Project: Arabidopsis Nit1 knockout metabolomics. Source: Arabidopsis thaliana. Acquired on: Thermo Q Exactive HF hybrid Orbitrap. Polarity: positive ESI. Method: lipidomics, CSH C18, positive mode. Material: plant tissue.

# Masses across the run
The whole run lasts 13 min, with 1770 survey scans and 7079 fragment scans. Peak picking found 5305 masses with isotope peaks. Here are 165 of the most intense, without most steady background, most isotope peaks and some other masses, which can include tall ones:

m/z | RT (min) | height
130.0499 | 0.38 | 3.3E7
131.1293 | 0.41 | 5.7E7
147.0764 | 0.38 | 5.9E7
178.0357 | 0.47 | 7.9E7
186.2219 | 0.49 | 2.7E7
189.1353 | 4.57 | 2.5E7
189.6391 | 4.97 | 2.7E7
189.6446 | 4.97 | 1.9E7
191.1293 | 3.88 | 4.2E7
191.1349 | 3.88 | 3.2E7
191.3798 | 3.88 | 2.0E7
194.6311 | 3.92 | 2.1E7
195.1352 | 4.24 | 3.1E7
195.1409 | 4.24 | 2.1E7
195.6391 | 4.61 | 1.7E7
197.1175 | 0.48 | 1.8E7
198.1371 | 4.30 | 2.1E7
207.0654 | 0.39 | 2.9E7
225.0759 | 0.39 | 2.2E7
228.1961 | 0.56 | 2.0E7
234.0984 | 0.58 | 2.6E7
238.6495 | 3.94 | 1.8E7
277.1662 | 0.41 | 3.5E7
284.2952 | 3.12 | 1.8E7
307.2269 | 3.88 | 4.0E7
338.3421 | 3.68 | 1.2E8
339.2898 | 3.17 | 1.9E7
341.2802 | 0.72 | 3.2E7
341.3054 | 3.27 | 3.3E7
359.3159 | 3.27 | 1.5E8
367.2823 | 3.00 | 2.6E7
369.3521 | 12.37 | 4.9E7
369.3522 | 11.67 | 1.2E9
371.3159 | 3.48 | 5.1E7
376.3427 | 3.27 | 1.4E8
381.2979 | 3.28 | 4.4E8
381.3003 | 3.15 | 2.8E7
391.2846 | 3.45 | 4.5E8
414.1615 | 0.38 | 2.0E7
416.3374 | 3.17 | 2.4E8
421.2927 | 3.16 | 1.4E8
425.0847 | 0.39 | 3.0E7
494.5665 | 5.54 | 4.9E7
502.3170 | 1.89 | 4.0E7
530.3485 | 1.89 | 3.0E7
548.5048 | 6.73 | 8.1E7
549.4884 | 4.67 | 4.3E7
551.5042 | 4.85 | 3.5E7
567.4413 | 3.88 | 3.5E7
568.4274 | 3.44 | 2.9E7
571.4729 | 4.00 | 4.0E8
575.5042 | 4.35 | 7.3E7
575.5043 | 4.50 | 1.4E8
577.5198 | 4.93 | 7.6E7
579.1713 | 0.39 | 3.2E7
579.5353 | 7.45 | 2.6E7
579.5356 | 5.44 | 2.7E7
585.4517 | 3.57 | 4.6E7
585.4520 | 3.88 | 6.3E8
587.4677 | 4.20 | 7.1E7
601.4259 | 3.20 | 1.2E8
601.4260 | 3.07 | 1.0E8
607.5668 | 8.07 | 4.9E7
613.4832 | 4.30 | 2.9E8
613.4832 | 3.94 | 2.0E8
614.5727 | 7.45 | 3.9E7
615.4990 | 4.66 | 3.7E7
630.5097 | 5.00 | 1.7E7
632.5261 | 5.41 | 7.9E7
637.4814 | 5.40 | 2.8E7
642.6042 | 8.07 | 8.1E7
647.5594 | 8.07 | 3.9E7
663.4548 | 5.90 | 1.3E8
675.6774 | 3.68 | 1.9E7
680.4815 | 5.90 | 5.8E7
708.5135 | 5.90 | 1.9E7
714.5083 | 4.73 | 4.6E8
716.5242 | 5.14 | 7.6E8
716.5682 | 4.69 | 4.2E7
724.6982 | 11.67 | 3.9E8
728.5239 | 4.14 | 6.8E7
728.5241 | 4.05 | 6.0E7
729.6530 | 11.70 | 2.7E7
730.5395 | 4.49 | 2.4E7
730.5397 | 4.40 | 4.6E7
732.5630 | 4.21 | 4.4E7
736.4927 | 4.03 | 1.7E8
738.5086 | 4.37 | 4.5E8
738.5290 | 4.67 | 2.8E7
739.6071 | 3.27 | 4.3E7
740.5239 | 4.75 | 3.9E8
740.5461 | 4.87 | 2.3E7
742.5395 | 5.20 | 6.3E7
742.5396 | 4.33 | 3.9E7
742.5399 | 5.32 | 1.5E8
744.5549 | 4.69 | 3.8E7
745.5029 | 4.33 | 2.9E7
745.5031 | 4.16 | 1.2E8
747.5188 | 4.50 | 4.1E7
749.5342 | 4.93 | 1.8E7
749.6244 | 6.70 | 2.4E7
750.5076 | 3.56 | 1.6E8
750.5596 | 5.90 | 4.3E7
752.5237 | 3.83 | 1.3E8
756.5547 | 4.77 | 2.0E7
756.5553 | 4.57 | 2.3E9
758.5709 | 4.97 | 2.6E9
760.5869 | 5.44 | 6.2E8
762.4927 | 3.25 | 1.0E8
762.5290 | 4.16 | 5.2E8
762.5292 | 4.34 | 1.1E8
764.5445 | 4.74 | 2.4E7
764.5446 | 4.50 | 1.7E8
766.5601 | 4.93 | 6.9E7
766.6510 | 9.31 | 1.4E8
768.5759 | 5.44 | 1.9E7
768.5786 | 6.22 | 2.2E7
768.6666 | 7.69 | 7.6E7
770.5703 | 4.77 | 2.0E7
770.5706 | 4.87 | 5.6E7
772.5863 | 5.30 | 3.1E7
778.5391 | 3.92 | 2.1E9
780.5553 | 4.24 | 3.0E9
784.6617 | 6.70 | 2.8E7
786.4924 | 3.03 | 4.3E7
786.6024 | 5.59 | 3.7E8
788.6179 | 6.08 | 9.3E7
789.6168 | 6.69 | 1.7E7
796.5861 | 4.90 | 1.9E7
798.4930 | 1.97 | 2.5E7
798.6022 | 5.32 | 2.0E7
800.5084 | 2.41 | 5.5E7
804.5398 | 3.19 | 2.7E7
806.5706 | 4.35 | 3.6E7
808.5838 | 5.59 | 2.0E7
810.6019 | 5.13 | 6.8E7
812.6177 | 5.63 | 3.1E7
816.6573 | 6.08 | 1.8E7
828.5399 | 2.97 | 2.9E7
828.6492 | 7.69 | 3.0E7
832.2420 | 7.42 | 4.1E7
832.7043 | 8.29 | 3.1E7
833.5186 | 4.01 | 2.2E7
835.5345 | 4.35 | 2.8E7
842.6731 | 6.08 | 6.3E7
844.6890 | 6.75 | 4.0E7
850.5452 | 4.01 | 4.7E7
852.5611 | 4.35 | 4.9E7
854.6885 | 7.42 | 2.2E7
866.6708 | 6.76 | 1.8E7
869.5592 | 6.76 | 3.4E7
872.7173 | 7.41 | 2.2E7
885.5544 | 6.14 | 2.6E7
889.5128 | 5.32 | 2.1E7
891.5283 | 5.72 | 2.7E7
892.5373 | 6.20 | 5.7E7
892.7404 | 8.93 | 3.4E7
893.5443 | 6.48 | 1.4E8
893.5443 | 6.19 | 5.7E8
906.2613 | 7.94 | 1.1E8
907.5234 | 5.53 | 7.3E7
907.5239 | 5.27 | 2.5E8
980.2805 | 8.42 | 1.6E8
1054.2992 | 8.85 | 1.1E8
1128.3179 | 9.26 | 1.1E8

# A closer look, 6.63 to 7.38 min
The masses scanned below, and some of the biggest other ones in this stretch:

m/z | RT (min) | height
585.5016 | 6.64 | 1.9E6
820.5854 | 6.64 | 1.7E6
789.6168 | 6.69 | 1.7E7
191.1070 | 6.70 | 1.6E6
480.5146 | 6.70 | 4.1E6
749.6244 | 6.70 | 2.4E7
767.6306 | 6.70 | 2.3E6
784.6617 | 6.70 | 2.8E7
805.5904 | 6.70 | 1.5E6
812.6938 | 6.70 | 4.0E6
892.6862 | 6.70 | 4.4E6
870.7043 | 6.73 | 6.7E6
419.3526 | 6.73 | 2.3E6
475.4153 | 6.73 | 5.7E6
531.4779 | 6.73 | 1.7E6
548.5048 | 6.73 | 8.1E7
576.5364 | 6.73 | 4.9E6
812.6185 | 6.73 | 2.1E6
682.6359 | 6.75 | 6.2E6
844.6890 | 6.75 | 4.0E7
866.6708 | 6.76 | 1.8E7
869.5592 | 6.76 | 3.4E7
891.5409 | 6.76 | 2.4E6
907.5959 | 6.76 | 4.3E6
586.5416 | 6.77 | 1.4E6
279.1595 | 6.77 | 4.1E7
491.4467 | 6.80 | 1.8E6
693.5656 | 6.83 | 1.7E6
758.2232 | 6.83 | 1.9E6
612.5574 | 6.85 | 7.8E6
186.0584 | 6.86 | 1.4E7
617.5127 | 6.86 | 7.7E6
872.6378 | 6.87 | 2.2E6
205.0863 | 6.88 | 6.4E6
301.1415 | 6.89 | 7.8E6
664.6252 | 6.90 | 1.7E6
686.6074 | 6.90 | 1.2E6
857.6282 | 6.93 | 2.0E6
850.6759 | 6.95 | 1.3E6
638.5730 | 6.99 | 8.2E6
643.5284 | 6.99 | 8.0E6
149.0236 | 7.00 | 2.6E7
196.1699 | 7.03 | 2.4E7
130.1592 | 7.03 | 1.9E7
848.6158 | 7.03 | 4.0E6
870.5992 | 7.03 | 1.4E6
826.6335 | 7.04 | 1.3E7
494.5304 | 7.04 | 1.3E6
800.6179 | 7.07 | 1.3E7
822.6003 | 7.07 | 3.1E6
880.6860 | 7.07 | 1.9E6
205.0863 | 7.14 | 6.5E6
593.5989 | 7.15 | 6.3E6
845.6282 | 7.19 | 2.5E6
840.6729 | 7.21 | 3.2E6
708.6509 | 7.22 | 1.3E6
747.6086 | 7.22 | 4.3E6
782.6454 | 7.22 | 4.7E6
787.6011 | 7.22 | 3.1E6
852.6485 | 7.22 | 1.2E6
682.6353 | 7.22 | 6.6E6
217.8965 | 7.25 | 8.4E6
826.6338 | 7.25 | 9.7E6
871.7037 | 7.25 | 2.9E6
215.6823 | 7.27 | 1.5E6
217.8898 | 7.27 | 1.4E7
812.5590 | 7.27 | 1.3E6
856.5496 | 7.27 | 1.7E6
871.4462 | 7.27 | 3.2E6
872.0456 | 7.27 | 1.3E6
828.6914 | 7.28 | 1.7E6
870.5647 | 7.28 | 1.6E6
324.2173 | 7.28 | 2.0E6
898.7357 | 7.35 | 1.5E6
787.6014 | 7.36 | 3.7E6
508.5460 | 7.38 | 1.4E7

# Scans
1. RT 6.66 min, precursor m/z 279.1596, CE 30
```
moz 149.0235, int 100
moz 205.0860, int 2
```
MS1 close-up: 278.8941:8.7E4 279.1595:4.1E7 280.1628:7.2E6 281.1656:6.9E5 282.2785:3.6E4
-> Tentatively Dibutyl phthalate, CCCCOC(=O)c1ccccc1C(=O)OCCCC or a related isomer (C16H22O4, [M+H]+). Confidence 0.64.
Peak assignments:
149.0235 C8H5O3+
Ranked candidates for C16H22O4 [M+H]+:
Dibutyl phthalate, CCCCOC(=O)c1ccccc1C(=O)OCCCC, p=0.48
Diisobutyl phthalate, CC(C)COC(=O)c1ccccc1C(=O)OCC(C)C, p=0.07
Octyl hydrogen phthalate, CCCCCCCCOC(=O)c1ccccc1C(=O)O, p=0.05
MEHP, CCCCC(CC)COC(=O)c1ccccc1C(=O)O, p=0.04
something else, p=0.36

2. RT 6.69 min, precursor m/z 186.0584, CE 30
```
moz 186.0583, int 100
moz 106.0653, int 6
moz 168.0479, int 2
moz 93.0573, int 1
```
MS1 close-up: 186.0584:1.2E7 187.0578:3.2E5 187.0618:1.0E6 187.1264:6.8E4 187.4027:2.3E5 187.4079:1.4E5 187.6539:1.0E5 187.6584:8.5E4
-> Ion formula probably C8H12NO2S+. This spectrum alone may not be enough to confirm it. Confidence 0.81.
Peak assignments:
186.0583 C8H12NO2S+ precursor
168.0479 C8H10NOS+
106.0653 C7H8N+
93.0573 C6H7N+•

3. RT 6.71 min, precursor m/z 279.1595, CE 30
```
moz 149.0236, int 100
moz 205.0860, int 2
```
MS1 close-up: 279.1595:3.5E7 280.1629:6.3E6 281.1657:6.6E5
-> Tentatively Dibutyl phthalate, CCCCOC(=O)c1ccccc1C(=O)OCCCC or a related isomer (C16H22O4, [M+H]+). Confidence 0.63. Likely class: Benzene and substituted derivatives.
Peak assignments:
149.0236 C8H5O3+
Ranked candidates for C16H22O4 [M+H]+:
Dibutyl phthalate, CCCCOC(=O)c1ccccc1C(=O)OCCCC, p=0.48
Diisobutyl phthalate, CC(C)COC(=O)c1ccccc1C(=O)OCC(C)C, p=0.08
Octyl hydrogen phthalate, CCCCCCCCOC(=O)c1ccccc1C(=O)O, p=0.05
MEHP, CCCCC(CC)COC(=O)c1ccccc1C(=O)O, p=0.04
something else, p=0.35

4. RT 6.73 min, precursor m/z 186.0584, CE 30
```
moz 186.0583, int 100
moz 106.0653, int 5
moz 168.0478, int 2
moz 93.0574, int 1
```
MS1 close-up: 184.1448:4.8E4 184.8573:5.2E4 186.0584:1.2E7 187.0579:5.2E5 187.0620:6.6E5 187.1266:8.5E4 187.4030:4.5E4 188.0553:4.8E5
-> Ion formula probably C8H12NO2S+. This spectrum alone may not be enough to confirm it. Confidence 0.84.
Peak assignments:
186.0583 C8H12NO2S+ precursor
168.0478 C8H10NOS+
106.0653 C7H8N+
93.0574 C6H7N+•

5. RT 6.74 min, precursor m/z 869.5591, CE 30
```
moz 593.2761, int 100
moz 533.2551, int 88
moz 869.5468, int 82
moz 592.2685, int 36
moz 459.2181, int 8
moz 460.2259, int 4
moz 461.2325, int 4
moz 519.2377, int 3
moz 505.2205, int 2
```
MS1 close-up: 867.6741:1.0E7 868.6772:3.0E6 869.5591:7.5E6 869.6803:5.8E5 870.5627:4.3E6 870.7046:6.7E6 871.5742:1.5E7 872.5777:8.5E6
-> Ion formula probably C55H73N4O5+. Confidence 0.51.
Peak assignments:
593.2761 C35H37N4O5+
592.2685 C35H36N4O5+•
533.2551 C33H33N4O3+
Ranked candidates for C55H72N4O5 [M+H]+:
C=Cc1c(C)c2cc3nc(c4c5[nH]c(cc6nc(cc1[nH]2)C(C)=C6CC)c(C)c5C(=O)C4C(=O)OC)C(CCC(=O)OCC=C(C)CCC=C(C)CCCC(C)CCCC(C)C)C3C (in silico), p=0.13
something else, p=0.87

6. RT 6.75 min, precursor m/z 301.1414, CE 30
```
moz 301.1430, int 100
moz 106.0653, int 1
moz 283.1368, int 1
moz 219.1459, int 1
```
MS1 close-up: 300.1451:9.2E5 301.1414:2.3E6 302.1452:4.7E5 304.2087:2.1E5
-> The ion is C16H22NaO4+. Another ion of the same compound would help confirm this.

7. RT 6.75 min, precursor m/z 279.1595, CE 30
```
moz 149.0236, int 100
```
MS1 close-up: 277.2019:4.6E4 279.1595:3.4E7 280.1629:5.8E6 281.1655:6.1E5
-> Tentatively Dibutyl phthalate, CCCCOC(=O)c1ccccc1C(=O)OCCCC or a related isomer (C16H22O4, [M+H]+). Confidence 0.61.
Peak assignments:
149.0236 C8H5O3+
Ranked candidates for C16H22O4 [M+H]+:
Dibutyl phthalate, CCCCOC(=O)c1ccccc1C(=O)OCCCC, p=0.47
Diisobutyl phthalate, CC(C)COC(=O)c1ccccc1C(=O)OCC(C)C, p=0.07
Octyl hydrogen phthalate, CCCCCCCCOC(=O)c1ccccc1C(=O)O, p=0.06
MEHP, CCCCC(CC)COC(=O)c1ccccc1C(=O)O, p=0.04
something else, p=0.36

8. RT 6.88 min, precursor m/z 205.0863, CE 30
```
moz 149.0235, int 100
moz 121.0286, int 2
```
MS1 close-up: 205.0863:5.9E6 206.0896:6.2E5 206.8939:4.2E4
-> The ion is C12H13O3+. Possibly formed in the source. Confidence 0.96.
Peak assignments:
149.0235 C8H5O3+

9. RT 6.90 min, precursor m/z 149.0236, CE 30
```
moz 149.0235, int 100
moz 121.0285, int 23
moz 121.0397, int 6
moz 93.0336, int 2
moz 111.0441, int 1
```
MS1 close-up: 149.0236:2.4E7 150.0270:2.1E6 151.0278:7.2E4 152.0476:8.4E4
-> The ion is C8H5O3+. Confidence 1.00.
Peak assignments:
149.0235 C8H5O3+ precursor
121.0285 C7H5O2+
93.0336 C6H5O+

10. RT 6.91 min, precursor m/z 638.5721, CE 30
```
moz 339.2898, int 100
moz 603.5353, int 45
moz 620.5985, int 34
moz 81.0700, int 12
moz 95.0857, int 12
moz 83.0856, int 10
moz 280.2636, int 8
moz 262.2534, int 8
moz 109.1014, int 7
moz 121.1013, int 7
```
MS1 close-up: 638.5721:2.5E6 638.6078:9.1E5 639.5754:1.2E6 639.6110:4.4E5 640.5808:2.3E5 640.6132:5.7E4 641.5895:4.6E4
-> Level 3: DG 18:1_18:1 | C39H72O5 | [M+NH4]+.
Peak assignments:
603.5353 C39H71O4+
339.2898 C21H39O3+
280.2636 C18H34NO+
262.2534 C18H32N+
121.1013 C9H13+
109.1014 C8H13+
95.0857 C7H11+
83.0856 C6H11+
81.0700 C6H9+

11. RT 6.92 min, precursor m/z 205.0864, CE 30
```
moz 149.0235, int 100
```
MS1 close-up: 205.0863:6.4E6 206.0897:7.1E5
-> The ion is C12H13O3+. Possibly formed in the source. Confidence 0.96.
Peak assignments:
149.0235 C8H5O3+

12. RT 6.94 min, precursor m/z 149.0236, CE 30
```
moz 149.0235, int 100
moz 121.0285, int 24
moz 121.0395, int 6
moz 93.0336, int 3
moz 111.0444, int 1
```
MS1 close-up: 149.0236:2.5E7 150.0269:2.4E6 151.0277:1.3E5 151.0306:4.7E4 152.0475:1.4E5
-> The ion is C8H5O3+. Confidence 1.00.
Peak assignments:
149.0235 C8H5O3+ precursor
121.0285 C7H5O2+
93.0336 C6H5O+

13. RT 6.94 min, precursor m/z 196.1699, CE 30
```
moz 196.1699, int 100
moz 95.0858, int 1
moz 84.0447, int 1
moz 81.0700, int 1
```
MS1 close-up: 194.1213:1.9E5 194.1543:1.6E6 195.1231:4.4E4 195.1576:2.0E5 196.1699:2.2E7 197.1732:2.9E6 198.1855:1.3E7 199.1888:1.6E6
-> The ion is C12H22NO+. Confidence 1.00.
Peak assignments:
196.1699 C12H22NO+ precursor
95.0858 C7H11+
84.0447 C4H6NO+
81.0700 C6H9+

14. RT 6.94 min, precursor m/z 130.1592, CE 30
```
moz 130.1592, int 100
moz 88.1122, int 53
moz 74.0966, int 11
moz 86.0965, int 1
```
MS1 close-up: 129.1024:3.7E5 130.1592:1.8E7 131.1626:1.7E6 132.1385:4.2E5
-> The ion is C8H20N+. Confidence 1.00. Likely class: Organonitrogen compounds.
Peak assignments:
130.1592 C8H20N+ precursor
88.1122 C5H14N+
74.0966 C4H12N+

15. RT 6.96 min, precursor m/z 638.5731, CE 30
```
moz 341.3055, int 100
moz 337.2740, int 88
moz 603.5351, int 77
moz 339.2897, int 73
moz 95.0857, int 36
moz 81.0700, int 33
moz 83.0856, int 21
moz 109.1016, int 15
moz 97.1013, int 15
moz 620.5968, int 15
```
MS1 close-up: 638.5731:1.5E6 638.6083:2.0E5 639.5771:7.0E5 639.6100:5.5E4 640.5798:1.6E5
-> diacylglycerol; DG 36:2; C39H72O5; [M+NH4]+.
Peak assignments:
603.5351 C39H71O4+
341.3055 C21H41O3+
339.2897 C21H39O3+
337.2740 C21H37O3+
109.1016 C8H13+
97.1013 C7H13+
95.0857 C7H11+
83.0856 C6H11+
81.0700 C6H9+

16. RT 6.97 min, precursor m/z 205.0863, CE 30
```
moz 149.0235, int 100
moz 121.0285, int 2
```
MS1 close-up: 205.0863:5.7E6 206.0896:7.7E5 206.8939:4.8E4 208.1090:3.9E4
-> The ion is C12H13O3+. Possibly formed in the source. Confidence 0.96.
Peak assignments:
149.0235 C8H5O3+

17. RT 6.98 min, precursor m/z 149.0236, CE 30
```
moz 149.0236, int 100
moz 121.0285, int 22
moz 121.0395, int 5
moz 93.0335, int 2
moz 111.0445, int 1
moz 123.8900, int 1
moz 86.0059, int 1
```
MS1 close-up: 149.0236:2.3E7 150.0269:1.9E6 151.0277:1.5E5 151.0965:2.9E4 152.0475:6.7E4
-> The ion is C8H5O3+. Confidence 1.00.
Peak assignments:
149.0236 C8H5O3+ precursor
121.0285 C7H5O2+
93.0335 C6H5O+

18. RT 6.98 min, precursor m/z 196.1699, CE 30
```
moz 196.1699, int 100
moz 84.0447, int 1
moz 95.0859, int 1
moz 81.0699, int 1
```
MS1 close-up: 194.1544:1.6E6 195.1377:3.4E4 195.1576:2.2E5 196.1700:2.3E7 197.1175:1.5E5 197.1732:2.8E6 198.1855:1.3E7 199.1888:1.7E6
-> The ion is C12H22NO+. Confidence 1.00.
Peak assignments:
196.1699 C12H22NO+ precursor
95.0859 C7H11+
84.0447 C4H6NO+
81.0699 C6H9+

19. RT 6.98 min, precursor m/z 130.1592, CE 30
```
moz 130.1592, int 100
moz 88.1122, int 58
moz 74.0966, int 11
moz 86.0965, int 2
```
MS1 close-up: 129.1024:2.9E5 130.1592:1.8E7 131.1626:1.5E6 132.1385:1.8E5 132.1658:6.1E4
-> The ion is C8H20N+. Confidence 1.00.
Peak assignments:
130.1592 C8H20N+ precursor
88.1122 C5H14N+
74.0966 C4H12N+

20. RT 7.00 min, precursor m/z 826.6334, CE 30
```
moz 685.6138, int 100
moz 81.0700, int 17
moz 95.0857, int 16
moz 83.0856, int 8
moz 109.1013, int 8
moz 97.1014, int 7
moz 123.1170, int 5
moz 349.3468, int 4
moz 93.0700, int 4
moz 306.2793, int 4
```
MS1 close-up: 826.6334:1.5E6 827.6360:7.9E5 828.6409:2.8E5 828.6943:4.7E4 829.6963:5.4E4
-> PE 42:3, C47H88NO8P, [M+H]+; phosphatidylethanolamine by its class-specific fragments.
Peak assignments:
685.6138 C45H81O4+
349.3468 C24H45O+
306.2793 C20H36NO+
123.1170 C9H15+
109.1013 C8H13+
97.1014 C7H13+
95.0857 C7H11+
93.0700 C7H9+
83.0856 C6H11+
81.0700 C6H9+

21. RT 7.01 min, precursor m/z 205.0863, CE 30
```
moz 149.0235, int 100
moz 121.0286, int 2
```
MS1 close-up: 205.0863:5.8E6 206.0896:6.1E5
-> The ion is C12H13O3+. Possibly formed in the source. Confidence 0.96.
Peak assignments:
149.0235 C8H5O3+

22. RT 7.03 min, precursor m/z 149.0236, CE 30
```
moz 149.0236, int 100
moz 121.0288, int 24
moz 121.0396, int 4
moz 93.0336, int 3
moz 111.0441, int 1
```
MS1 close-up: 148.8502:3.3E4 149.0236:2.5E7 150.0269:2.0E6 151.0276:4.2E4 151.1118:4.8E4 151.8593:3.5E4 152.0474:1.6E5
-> The ion is C8H5O3+. Confidence 1.00.
Peak assignments:
149.0236 C8H5O3+ precursor
121.0288 C7H5O2+
93.0336 C6H5O+

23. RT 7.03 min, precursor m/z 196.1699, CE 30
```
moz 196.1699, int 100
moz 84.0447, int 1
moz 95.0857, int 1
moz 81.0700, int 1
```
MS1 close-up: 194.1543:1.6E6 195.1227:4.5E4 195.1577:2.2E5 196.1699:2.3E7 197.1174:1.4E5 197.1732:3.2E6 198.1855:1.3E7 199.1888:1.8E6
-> The ion is C12H22NO+. Confidence 1.00.
Peak assignments:
196.1699 C12H22NO+ precursor
95.0857 C7H11+
84.0447 C4H6NO+
81.0700 C6H9+

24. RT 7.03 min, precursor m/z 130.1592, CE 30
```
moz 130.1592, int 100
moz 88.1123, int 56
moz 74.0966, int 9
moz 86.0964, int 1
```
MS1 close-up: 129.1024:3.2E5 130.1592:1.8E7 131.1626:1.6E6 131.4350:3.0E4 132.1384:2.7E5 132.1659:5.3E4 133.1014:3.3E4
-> The ion is C8H20N+. Confidence 1.00.
Peak assignments:
130.1592 C8H20N+ precursor
88.1123 C5H14N+
74.0966 C4H12N+

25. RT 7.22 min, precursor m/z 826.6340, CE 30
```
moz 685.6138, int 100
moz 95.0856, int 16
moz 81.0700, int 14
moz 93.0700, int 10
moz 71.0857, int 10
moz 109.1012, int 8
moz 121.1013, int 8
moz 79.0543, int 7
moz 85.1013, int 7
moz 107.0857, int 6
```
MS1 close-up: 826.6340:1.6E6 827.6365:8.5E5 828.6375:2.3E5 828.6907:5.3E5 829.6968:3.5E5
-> [M+H]+ of PE 42:3, C47H88NO8P (rule-based lipid annotation).
Peak assignments:
685.6138 C45H81O4+
121.1013 C9H13+
109.1012 C8H13+
107.0857 C8H11+
95.0856 C7H11+
93.0700 C7H9+
85.1013 C6H13+
81.0700 C6H9+
79.0543 C6H7+
71.0857 C5H11+

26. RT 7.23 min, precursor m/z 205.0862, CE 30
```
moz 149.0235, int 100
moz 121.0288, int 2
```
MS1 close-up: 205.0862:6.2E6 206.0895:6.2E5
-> The ion is C12H13O3+. Confidence 0.96.
Peak assignments:
149.0235 C8H5O3+

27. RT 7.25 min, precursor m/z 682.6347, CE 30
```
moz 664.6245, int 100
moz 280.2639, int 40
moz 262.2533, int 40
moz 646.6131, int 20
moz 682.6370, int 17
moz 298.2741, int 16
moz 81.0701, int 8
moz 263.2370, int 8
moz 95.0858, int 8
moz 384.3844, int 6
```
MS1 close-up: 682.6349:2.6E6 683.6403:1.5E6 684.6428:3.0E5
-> Ion C42H84NO5+, likely [M+H]+ of C42H83NO5; structure open. Confidence 0.99. Likely class: Sphingolipids.
Peak assignments:
682.6370 C42H84NO5+ precursor
664.6245 C42H82NO4+
646.6131 C42H80NO3+
384.3844 C24H50NO2+
298.2741 C18H36NO2+
280.2639 C18H34NO+
263.2370 C18H31O+
262.2533 C18H32N+
95.0858 C7H11+
81.0701 C6H9+

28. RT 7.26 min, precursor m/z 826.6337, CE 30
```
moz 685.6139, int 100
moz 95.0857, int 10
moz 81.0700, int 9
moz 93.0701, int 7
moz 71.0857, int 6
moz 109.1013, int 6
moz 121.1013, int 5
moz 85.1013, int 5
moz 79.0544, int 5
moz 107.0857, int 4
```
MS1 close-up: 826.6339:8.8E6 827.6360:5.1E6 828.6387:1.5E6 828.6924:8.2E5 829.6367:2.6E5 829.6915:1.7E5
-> [M+H]+ of PE 42:3, C47H88NO8P (rule-based lipid annotation).
Peak assignments:
685.6139 C45H81O4+
121.1013 C9H13+
109.1013 C8H13+
95.0857 C7H11+
93.0701 C7H9+
85.1013 C6H13+
81.0700 C6H9+
79.0544 C6H7+
71.0857 C5H11+

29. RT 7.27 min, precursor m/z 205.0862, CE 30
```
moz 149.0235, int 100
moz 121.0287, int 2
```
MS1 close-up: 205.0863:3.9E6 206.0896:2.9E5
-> The ion is C12H13O3+. Possibly formed in the source. Confidence 0.96.
Peak assignments:
149.0235 C8H5O3+

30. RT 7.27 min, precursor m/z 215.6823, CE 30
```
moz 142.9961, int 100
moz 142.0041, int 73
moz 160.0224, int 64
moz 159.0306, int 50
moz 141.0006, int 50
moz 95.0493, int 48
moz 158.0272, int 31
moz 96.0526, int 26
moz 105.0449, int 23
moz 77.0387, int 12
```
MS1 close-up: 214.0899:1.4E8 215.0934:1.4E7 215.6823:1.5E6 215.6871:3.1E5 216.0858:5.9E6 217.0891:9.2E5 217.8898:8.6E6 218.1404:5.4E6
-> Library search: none. Formula: undetermined. The spectrum may be mixed.

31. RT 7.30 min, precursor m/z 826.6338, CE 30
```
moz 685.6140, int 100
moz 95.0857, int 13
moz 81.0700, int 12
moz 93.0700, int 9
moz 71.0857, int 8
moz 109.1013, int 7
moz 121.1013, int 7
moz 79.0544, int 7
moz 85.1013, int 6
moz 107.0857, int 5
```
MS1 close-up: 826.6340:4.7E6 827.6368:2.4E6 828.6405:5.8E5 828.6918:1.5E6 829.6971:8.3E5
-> PE 42:3, C47H88NO8P, [M+H]+; phosphatidylethanolamine by its class-specific fragments. Sum composition; the individual chains are not resolved.
Peak assignments:
685.6140 C45H81O4+
121.1013 C9H13+
109.1013 C8H13+
107.0857 C8H11+
95.0857 C7H11+
93.0700 C7H9+
85.1013 C6H13+
81.0700 C6H9+
79.0544 C6H7+
71.0857 C5H11+

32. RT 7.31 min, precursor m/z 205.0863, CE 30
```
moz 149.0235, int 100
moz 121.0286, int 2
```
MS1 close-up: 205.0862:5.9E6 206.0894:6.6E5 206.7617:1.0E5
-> The ion is C12H13O3+. Possibly formed in the source. Confidence 0.96.
Peak assignments:
149.0235 C8H5O3+

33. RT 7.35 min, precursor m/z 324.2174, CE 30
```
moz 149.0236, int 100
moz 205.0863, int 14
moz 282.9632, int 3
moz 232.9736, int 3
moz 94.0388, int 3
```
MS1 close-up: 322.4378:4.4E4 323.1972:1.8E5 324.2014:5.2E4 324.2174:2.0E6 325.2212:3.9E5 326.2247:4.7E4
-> The ion is C18H30NO4+. Confidence 0.99. Likely class: Benzene and substituted derivatives.
Peak assignments:
149.0236 C8H5O3+
Ranked candidates for C18H26O4 [M+NH4]+:
Dipentyl phthalate, CCCCCOC(=O)c1ccccc1C(=O)OCCCCC, p=0.10
something else, p=0.90

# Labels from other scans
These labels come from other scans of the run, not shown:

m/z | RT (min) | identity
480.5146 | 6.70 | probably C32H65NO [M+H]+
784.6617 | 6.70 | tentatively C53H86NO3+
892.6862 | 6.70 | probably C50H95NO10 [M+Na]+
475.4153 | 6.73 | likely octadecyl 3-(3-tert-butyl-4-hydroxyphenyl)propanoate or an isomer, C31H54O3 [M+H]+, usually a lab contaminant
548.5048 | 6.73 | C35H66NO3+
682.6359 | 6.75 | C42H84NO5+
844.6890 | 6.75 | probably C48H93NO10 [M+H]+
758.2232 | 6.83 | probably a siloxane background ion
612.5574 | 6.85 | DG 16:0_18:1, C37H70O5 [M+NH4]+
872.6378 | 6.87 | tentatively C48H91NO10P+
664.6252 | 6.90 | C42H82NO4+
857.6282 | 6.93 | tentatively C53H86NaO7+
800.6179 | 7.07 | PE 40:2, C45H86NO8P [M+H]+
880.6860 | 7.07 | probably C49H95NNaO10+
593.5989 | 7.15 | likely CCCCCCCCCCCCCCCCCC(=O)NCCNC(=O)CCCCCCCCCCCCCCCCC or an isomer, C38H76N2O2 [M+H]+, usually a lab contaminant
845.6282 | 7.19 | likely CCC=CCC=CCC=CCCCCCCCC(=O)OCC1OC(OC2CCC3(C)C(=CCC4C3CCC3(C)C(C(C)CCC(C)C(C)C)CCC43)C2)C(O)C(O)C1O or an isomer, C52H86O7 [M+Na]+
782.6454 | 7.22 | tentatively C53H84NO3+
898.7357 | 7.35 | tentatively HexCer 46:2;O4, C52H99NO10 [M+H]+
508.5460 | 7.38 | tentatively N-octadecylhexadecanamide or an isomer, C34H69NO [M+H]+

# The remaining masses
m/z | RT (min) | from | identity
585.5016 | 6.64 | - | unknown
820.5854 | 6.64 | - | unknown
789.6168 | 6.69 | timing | probably [M+Na]+ of the molecule that gives 784.6617 (tentatively C53H82O3)
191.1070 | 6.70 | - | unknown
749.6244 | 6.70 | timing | probably [M+H-H2O]+ of the molecule that gives 784.6617 (tentatively C53H82O3)
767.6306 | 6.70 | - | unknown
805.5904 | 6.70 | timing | probably [M+K]+ of the molecule that gives 784.6617 (tentatively C53H82O3)
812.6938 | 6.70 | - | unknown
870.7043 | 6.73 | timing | probably [M+H]+ of the molecule that gives 892.6862 (C50H95NO10)
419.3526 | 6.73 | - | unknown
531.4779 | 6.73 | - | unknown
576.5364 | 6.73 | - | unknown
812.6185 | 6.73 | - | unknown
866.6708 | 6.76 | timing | probably [M+Na]+ of the molecule that gives 844.6890 (C48H93NO10)
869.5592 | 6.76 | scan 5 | tentatively C55H73N4O5+
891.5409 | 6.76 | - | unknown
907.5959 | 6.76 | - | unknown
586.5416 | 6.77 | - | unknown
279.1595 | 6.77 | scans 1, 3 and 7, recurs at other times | tentatively Dibutyl phthalate or an isomer, C16H22O4 [M+H]+, usually a lab contaminant (perhaps background, or a peak's tail)
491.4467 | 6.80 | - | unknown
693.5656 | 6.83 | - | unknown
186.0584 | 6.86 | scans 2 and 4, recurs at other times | tentatively C8H12NO2S+ (perhaps background, or a peak's tail)
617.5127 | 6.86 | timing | probably [M+Na]+ of the molecule that gives 612.5574 (DG 16:0_18:1)
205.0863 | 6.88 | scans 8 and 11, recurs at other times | C12H13O3+ (perhaps background, or a peak's tail)
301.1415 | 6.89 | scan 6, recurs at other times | probably C16H22NaO4+ (perhaps background, or a peak's tail)
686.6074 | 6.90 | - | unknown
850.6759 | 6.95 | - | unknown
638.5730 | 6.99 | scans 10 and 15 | DG 18:1_18:1, C39H72O5 [M+NH4]+
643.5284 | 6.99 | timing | probably [M+Na]+ of the molecule that gives 638.5730 (DG 18:1_18:1)
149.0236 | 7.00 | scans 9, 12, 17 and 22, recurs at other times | C8H5O3+ (perhaps background, or a peak's tail)
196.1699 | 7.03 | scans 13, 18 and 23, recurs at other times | C12H22NO+ (perhaps background, or a peak's tail)
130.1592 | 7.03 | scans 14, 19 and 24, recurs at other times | C8H20N+ (perhaps background, or a peak's tail)
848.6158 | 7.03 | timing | probably [M+Na]+ of the molecule that gives 826.6335 (PE 42:3)
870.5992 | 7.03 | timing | probably [M+2Na-H]+ of the molecule that gives 826.6335 (PE 42:3)
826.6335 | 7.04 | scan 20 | PE 42:3, C47H88NO8P [M+H]+
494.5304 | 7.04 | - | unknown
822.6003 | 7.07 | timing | probably [M+Na]+ of the molecule that gives 800.6179 (PE 40:2)
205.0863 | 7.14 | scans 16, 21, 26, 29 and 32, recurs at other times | C12H13O3+ (perhaps background, or a peak's tail)
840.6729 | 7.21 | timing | probably [M+NH4]+ of the molecule that gives 845.6282 (C52H86O7)
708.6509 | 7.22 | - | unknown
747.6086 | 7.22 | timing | probably [M+H-H2O]+ of the molecule that gives 782.6454 (tentatively C53H80O3)
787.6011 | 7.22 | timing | probably [M+Na]+ of the molecule that gives 782.6454 (tentatively C53H80O3)
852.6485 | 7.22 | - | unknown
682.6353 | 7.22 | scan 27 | probably C42H83NO5 [M+H]+
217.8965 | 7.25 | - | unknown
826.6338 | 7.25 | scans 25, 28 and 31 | PE 42:3, C47H88NO8P [M+H]+
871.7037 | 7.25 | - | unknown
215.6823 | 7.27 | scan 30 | unknown
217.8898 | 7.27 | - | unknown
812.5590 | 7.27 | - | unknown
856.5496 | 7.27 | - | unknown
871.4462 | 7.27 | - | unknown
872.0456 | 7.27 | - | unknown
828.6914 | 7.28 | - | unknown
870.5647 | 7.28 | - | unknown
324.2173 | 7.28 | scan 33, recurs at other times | C18H30NO4+ (perhaps background, or a peak's tail)
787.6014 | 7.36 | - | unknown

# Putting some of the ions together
- At 6.70 min, 4 masses probably come from one molecule, C53H82O3: 784.6617 [M+NH4]+, 789.6168 [M+Na]+, 805.5904 [M+K]+ and 749.6244 [M+H-H2O]+.
- At 6.70 min, 2 masses probably come from one molecule, C50H95NO10: 892.6862 [M+Na]+ and 870.7043 [M+H]+.
- At 6.75 min, 2 masses probably come from one molecule, C48H93NO10: 844.6890 [M+H]+ and 866.6708 [M+Na]+.
- At 6.85 min, 2 masses probably come from one molecule, DG 16:0_18:1 (C37H70O5): 612.5574 [M+NH4]+ and 617.5127 [M+Na]+.
- At 6.99 min, 2 masses probably come from one molecule, DG 18:1_18:1 (C39H72O5): 638.5730 [M+NH4]+ and 643.5284 [M+Na]+.
- At 7.04 min, 3 masses probably come from one molecule, PE 42:3 (C47H88NO8P): 826.6335 [M+H]+, 848.6158 [M+Na]+ and 870.5992 [M+2Na-H]+.
- At 7.07 min, 2 masses probably come from one molecule, PE 40:2 (C45H86NO8P): 800.6179 [M+H]+ and 822.6003 [M+Na]+.
- At 7.19 min, 2 masses probably come from one molecule, likely CCC=CCC=CCC=CCCCCCCCC(=O)OCC1OC(OC2CCC3(C)C(=CCC4C3CCC3(C)C(C(C)CCC(C)C(C)C)CCC43)C2)C(O)C(O)C1O or an isomer (C52H86O7): 845.6282 [M+Na]+ and 840.6729 [M+NH4]+.
- At 7.22 min, 3 masses probably come from one molecule, C53H80O3: 782.6454 [M+NH4]+, 787.6011 [M+Na]+ and 747.6086 [M+H-H2O]+.